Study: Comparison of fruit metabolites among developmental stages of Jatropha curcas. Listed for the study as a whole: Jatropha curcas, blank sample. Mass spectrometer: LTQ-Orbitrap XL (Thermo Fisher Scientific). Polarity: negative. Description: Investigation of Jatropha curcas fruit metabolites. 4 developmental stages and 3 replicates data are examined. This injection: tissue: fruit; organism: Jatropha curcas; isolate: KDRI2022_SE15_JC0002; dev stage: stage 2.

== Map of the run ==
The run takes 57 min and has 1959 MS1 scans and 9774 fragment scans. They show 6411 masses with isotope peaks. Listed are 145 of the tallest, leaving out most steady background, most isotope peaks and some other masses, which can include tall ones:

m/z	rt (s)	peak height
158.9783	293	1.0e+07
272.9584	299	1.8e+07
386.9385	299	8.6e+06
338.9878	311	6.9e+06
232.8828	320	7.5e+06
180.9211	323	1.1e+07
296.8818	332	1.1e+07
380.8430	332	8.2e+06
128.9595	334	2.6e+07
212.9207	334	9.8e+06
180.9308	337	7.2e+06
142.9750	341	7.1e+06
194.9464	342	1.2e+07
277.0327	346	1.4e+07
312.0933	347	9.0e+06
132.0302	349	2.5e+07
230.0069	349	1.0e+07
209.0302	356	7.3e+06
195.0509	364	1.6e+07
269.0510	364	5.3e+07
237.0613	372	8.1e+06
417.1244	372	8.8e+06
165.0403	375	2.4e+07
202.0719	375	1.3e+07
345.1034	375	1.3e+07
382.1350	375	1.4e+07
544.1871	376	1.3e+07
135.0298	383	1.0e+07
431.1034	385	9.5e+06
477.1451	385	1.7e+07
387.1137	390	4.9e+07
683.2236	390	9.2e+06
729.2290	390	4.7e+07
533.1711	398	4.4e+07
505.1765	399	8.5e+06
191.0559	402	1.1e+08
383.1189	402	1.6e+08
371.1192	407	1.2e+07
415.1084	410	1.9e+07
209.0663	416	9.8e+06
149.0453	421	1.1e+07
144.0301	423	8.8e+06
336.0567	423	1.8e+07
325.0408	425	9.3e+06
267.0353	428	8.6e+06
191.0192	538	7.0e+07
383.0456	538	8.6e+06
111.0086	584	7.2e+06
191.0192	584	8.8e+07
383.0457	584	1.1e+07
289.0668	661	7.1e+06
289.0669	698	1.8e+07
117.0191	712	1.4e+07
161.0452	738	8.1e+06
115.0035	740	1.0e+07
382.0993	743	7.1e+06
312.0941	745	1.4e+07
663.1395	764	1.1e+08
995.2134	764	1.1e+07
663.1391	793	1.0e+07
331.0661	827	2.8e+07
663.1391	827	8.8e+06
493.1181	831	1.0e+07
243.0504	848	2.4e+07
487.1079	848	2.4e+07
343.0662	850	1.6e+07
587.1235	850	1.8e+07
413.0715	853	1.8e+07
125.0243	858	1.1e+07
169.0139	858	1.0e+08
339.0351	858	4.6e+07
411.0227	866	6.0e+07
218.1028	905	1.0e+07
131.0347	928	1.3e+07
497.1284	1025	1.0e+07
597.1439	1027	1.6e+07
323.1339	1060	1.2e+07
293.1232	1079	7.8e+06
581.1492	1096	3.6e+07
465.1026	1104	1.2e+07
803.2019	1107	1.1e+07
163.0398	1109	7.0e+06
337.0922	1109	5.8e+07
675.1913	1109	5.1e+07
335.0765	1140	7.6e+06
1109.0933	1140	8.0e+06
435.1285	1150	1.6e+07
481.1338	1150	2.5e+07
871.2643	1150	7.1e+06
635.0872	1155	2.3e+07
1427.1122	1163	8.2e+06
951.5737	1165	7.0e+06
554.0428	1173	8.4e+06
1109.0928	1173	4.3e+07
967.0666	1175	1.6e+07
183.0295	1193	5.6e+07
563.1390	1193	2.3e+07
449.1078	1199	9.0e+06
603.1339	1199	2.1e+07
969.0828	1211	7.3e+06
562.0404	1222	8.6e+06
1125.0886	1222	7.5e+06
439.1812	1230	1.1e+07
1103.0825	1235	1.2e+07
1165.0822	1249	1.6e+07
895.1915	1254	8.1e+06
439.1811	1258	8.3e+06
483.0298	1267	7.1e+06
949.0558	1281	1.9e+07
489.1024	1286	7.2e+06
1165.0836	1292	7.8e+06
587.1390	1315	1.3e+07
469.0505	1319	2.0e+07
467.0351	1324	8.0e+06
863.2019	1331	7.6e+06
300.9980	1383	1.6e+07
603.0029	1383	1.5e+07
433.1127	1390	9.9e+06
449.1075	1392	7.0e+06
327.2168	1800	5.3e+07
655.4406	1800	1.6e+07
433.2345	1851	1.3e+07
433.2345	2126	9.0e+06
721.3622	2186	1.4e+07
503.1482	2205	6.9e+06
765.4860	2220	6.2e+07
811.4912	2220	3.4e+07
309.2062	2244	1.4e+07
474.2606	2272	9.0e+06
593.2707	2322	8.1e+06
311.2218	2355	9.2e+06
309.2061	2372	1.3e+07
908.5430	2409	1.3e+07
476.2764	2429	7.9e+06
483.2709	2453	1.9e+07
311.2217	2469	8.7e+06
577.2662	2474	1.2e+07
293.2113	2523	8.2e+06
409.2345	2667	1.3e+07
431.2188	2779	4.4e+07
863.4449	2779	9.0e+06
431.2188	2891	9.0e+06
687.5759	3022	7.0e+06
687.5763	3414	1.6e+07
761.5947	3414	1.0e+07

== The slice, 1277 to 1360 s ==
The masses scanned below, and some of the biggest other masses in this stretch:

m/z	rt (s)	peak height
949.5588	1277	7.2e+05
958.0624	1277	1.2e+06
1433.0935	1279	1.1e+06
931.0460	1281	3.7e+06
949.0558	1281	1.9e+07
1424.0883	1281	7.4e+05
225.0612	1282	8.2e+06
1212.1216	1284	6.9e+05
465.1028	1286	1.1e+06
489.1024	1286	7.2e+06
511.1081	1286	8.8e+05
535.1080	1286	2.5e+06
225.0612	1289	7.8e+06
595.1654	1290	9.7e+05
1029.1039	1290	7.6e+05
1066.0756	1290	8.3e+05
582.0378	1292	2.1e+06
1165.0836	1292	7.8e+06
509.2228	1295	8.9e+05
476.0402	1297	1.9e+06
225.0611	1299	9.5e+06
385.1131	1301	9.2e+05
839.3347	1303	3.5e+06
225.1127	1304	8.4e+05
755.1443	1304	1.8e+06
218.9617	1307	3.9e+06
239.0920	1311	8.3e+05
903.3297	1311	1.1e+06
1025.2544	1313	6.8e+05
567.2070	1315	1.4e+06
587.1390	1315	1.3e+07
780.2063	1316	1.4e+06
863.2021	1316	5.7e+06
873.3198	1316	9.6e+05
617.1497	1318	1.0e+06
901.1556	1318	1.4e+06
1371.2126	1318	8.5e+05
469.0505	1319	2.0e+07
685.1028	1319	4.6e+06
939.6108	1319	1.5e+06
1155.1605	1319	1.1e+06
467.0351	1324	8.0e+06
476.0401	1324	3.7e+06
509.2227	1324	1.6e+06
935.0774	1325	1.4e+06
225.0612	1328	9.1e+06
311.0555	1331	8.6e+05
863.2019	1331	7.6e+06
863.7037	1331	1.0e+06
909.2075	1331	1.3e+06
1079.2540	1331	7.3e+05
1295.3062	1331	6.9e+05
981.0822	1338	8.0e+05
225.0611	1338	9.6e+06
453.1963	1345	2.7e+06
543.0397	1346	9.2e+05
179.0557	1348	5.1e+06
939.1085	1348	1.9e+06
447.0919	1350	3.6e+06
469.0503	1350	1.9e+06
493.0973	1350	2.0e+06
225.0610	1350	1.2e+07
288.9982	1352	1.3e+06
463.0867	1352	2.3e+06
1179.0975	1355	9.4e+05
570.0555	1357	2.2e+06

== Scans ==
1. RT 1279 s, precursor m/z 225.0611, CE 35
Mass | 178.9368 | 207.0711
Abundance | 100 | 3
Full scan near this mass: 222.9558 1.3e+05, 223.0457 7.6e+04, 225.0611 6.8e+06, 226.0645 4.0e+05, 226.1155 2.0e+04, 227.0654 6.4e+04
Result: Best ion formula, uncertain: C7H13O8-. This scan alone may not settle the call. Some main peaks are unassigned, so the spectrum may be mixed.

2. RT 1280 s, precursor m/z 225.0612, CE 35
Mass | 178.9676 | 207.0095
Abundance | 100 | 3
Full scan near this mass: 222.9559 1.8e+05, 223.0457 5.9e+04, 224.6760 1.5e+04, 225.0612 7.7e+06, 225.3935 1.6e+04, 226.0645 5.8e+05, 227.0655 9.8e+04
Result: Best ion formula, uncertain: C7H13O8-. This scan alone may not settle the call. Some main peaks are unassigned, so the spectrum may be mixed.

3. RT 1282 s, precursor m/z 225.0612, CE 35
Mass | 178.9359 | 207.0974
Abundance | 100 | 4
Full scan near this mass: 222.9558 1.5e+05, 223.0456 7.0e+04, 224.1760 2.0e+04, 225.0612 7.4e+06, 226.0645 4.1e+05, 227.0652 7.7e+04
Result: Best ion formula, uncertain: C7H13O8-. This scan alone may not settle the call. Some main peaks are unassigned, so the spectrum may be mixed.

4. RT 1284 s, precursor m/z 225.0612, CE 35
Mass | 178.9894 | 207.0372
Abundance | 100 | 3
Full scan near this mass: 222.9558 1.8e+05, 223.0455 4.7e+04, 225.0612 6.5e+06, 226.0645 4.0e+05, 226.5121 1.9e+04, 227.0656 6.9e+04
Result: Best ion formula, uncertain: C7H13O8-. Some main peaks are unassigned, so the spectrum may be mixed.

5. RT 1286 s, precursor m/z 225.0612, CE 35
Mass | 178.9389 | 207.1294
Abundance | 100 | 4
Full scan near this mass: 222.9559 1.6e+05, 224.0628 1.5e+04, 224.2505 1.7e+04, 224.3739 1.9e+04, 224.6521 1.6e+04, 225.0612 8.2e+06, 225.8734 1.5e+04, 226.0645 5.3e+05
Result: Best ion formula, uncertain: C7H13O8-. Some main peaks are unassigned, so the spectrum may be mixed.

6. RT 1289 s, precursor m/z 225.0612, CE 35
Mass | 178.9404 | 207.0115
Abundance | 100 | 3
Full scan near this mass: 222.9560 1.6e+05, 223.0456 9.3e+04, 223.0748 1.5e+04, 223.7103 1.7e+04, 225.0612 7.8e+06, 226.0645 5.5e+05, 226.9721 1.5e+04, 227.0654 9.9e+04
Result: Best ion formula, uncertain: C7H13O8-. This scan alone may not settle the call. Some main peaks are unassigned, so the spectrum may be mixed.

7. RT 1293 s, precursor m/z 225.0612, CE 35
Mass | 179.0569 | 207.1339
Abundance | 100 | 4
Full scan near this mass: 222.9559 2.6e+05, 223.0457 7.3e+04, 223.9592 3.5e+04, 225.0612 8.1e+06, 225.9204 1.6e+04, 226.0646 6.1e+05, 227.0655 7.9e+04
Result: Best ion formula, uncertain: C7H13O8-. Confidence 0.68.
Annotated peaks:
  m/z 179.0569 C6H11O6- loss of CH2O2

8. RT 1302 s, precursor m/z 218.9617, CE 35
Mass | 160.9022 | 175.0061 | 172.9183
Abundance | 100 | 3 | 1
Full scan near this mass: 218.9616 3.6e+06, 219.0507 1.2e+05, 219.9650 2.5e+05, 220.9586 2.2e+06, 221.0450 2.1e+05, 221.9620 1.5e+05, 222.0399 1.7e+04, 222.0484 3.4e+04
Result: Best ion formula, uncertain: C8H5Cl2O3-. This scan alone may not settle the call. Some main peaks are unassigned, so the spectrum may be mixed.

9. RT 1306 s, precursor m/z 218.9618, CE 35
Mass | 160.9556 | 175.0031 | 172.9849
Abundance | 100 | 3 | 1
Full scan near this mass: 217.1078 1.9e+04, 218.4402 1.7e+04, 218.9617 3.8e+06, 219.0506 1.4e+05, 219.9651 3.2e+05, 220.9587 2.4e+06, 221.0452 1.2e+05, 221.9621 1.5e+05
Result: The ion is C8H5Cl2O3-. Confidence 0.96. Class: Benzene and substituted derivatives.
Annotated peaks:
  m/z 160.9556 C6H3Cl2O- loss of C2H2O2

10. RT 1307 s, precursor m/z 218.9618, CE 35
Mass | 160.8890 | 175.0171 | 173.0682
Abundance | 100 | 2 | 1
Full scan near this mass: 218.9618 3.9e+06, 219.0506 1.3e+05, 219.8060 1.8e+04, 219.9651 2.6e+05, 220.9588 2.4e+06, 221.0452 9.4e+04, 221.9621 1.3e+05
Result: The ion is C8H5Cl2O3-. This scan alone may not settle the call. Some main peaks are unassigned, so the spectrum may be mixed.

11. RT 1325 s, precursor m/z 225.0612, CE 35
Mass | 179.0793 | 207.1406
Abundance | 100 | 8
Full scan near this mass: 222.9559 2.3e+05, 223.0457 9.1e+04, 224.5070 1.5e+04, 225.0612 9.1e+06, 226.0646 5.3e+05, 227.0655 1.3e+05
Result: Best ion formula, uncertain: C7H13O8-. This scan alone may not settle the call. Some main peaks are unassigned, so the spectrum may be mixed.

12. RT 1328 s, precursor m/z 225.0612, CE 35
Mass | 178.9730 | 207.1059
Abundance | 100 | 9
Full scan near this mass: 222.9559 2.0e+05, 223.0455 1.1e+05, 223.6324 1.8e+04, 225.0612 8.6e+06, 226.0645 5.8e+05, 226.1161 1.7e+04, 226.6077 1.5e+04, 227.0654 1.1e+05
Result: Best ion formula, uncertain: C7H13O8-. This scan alone may not settle the call. Some main peaks are unassigned, so the spectrum may be mixed.

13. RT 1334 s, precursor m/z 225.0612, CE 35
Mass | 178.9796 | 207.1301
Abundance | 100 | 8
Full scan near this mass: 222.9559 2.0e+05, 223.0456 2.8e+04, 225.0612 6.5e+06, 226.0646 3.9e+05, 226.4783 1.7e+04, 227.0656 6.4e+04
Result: Best ion formula, uncertain: C7H13O8-. This scan alone may not settle the call. Some main peaks are unassigned, so the spectrum may be mixed.

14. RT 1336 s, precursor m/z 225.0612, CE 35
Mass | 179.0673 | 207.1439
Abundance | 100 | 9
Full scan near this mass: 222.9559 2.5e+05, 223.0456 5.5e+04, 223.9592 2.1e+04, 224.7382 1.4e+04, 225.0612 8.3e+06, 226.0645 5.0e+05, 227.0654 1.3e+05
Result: Best ion formula, uncertain: C7H13O8-. This scan alone may not settle the call. Some main peaks are unassigned, so the spectrum may be mixed.

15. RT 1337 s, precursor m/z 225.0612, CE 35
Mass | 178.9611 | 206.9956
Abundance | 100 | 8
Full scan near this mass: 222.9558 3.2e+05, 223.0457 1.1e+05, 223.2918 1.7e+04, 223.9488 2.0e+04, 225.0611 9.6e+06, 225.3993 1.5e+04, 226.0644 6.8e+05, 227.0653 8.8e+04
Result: Best ion formula, uncertain: C7H13O8-. Some main peaks are unassigned, so the spectrum may be mixed.

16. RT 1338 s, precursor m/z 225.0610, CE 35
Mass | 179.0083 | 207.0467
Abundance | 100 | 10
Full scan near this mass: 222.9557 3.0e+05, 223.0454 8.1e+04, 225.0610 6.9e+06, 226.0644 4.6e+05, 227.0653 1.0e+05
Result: Best ion formula, uncertain: C7H13O8-. This scan alone may not settle the call. Some main peaks are unassigned, so the spectrum may be mixed.

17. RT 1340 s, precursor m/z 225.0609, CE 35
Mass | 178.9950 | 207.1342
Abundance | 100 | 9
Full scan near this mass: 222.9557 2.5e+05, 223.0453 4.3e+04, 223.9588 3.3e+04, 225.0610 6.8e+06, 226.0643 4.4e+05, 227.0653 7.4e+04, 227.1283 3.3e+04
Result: Best ion formula, uncertain: C7H13O8-. Some main peaks are unassigned, so the spectrum may be mixed.

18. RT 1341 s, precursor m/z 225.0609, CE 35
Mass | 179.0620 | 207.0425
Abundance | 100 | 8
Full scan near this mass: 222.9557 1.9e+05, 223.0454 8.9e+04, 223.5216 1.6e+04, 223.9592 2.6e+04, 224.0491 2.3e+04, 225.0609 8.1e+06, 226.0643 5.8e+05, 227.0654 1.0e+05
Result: Best ion formula, uncertain: C7H13O8-. This scan alone may not settle the call. Some main peaks are unassigned, so the spectrum may be mixed.

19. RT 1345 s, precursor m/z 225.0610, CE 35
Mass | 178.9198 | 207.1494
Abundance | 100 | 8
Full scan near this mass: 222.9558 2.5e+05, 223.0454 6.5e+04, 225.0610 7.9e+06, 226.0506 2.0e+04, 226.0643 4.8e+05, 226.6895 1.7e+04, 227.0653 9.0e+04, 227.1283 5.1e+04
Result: Best ion formula, uncertain: C7H13O8-. This scan alone may not settle the call. Some main peaks are unassigned, so the spectrum may be mixed.

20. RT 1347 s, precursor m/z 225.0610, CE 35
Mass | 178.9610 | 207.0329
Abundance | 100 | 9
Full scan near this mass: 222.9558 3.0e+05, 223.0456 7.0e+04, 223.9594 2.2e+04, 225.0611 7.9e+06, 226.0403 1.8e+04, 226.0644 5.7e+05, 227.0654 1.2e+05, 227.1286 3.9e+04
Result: Best ion formula, uncertain: C7H13O8-. This scan alone may not settle the call. Some main peaks are unassigned, so the spectrum may be mixed.

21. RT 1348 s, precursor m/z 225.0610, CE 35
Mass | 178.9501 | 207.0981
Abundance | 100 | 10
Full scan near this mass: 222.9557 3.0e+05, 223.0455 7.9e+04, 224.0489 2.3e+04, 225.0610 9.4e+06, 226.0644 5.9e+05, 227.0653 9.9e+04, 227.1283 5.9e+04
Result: Best ion formula, uncertain: C7H13O8-. Some main peaks are unassigned, so the spectrum may be mixed.

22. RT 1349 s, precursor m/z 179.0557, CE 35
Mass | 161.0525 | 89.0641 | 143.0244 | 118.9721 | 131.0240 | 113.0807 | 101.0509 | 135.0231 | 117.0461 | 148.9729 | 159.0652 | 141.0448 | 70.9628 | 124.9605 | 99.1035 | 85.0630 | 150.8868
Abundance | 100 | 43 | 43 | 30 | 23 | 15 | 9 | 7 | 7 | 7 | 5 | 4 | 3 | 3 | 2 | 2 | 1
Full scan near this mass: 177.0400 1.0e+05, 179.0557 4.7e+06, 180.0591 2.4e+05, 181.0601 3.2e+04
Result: Best ion formula, uncertain: C6H11O6-. Another ion of the same compound would help confirm this. Some main peaks are unassigned, so the spectrum may be mixed.

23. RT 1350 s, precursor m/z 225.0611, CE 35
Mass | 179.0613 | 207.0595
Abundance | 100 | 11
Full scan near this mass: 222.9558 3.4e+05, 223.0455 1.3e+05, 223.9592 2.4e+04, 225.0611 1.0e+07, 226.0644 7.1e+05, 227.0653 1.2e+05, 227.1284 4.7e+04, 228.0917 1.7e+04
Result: Best ion formula, uncertain: C7H13O8-. This scan alone may not settle the call. Some main peaks are unassigned, so the spectrum may be mixed.

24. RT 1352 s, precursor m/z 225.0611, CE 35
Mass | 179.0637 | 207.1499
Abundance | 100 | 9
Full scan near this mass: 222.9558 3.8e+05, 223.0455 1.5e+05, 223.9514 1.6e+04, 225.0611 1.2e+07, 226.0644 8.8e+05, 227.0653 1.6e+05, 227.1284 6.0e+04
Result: Best ion formula, uncertain: C7H13O8-. This scan alone may not settle the call. Some main peaks are unassigned, so the spectrum may be mixed.

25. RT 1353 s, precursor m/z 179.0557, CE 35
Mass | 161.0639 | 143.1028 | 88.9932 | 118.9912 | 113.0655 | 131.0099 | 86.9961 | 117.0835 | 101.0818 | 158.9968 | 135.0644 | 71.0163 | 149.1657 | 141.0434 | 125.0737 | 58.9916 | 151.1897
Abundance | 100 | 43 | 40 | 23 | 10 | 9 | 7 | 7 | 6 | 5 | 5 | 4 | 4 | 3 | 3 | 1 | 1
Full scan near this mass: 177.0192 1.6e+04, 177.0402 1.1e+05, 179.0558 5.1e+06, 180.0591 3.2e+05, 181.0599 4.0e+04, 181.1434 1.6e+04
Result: Best ion formula, uncertain: C6H11O6-. Another ion of the same compound would help confirm this. Some main peaks are unassigned, so the spectrum may be mixed.

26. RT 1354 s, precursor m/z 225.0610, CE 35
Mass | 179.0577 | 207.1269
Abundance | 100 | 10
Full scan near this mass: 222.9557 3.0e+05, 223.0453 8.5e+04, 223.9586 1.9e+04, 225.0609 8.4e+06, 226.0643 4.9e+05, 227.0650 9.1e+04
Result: Best ion formula, uncertain: C7H13O8-. This scan alone may not settle the call. Confidence 0.88.
Annotated peaks:
  m/z 179.0577 C6H11O6- loss of CH2O2

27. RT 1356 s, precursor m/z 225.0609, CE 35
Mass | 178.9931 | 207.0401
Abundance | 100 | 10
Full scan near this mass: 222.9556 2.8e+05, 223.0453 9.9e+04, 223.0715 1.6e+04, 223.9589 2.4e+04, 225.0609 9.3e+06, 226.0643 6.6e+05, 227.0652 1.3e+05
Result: Best ion formula, uncertain: C7H13O8-. This scan alone may not settle the call. Some main peaks are unassigned, so the spectrum may be mixed.

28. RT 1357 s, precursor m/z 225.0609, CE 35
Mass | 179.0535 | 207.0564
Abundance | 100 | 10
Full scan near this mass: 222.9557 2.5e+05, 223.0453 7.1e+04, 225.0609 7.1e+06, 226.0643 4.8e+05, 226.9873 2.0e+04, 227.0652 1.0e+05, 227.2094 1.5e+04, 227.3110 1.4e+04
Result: Best ion formula, uncertain: C7H13O8-. This scan alone may not settle the call.

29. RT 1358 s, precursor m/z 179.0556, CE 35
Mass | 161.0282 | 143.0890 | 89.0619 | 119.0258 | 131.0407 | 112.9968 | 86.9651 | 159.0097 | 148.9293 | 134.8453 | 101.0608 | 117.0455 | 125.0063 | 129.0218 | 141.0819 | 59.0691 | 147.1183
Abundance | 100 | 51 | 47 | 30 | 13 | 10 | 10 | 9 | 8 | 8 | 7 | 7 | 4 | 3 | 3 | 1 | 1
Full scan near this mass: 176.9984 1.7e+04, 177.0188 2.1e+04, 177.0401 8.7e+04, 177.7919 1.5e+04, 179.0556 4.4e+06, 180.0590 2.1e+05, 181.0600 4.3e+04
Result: Best ion formula, uncertain: C6H11O6-. Another ion of the same compound would help confirm this. Some main peaks are unassigned, so the spectrum may be mixed.

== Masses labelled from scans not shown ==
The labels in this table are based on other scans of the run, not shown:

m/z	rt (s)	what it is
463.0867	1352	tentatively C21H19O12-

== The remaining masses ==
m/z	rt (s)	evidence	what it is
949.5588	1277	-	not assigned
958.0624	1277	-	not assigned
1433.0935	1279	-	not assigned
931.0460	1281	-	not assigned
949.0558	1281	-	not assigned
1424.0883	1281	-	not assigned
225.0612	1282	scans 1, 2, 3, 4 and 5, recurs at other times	tentatively C7H13O8- (the spectrum may be mixed) (perhaps background, or a peak's tail)
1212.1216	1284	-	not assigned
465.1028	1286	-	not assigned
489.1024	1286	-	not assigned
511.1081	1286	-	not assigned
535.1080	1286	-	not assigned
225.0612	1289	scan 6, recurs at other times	tentatively C7H13O8- (the spectrum may be mixed) (perhaps background, or a peak's tail)
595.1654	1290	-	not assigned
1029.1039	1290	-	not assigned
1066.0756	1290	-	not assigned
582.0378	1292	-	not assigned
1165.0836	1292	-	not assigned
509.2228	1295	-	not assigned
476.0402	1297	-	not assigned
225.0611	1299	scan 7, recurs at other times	tentatively C7H13O8- (perhaps background, or a peak's tail)
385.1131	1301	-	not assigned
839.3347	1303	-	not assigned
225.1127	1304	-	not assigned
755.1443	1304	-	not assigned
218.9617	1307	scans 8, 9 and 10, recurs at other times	tentatively C8H5Cl2O3- (the spectrum may be mixed) (perhaps background, or a peak's tail)
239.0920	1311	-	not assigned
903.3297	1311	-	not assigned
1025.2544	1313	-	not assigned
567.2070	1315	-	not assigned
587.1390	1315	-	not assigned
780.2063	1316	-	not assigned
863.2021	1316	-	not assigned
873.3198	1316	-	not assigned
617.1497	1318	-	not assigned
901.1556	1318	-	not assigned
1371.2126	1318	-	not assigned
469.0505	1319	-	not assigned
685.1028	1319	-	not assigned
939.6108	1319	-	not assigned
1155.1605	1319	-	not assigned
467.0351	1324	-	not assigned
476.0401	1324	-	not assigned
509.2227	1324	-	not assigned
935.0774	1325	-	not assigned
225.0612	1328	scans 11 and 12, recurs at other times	tentatively C7H13O8- (the spectrum may be mixed) (perhaps background, or a peak's tail)
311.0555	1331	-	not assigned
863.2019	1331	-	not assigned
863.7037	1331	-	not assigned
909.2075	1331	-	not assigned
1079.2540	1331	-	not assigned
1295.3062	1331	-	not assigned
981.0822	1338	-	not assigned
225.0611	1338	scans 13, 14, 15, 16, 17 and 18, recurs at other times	tentatively C7H13O8- (the spectrum may be mixed) (perhaps background, or a peak's tail)
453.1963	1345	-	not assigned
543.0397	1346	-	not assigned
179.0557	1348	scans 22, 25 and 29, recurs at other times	tentatively C6H11O6- (the spectrum may be mixed) (perhaps background, or a peak's tail)
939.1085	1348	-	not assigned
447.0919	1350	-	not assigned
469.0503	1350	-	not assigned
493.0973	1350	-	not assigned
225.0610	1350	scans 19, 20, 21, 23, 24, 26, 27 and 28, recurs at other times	tentatively C7H13O8- (the spectrum may be mixed) (perhaps background, or a peak's tail)
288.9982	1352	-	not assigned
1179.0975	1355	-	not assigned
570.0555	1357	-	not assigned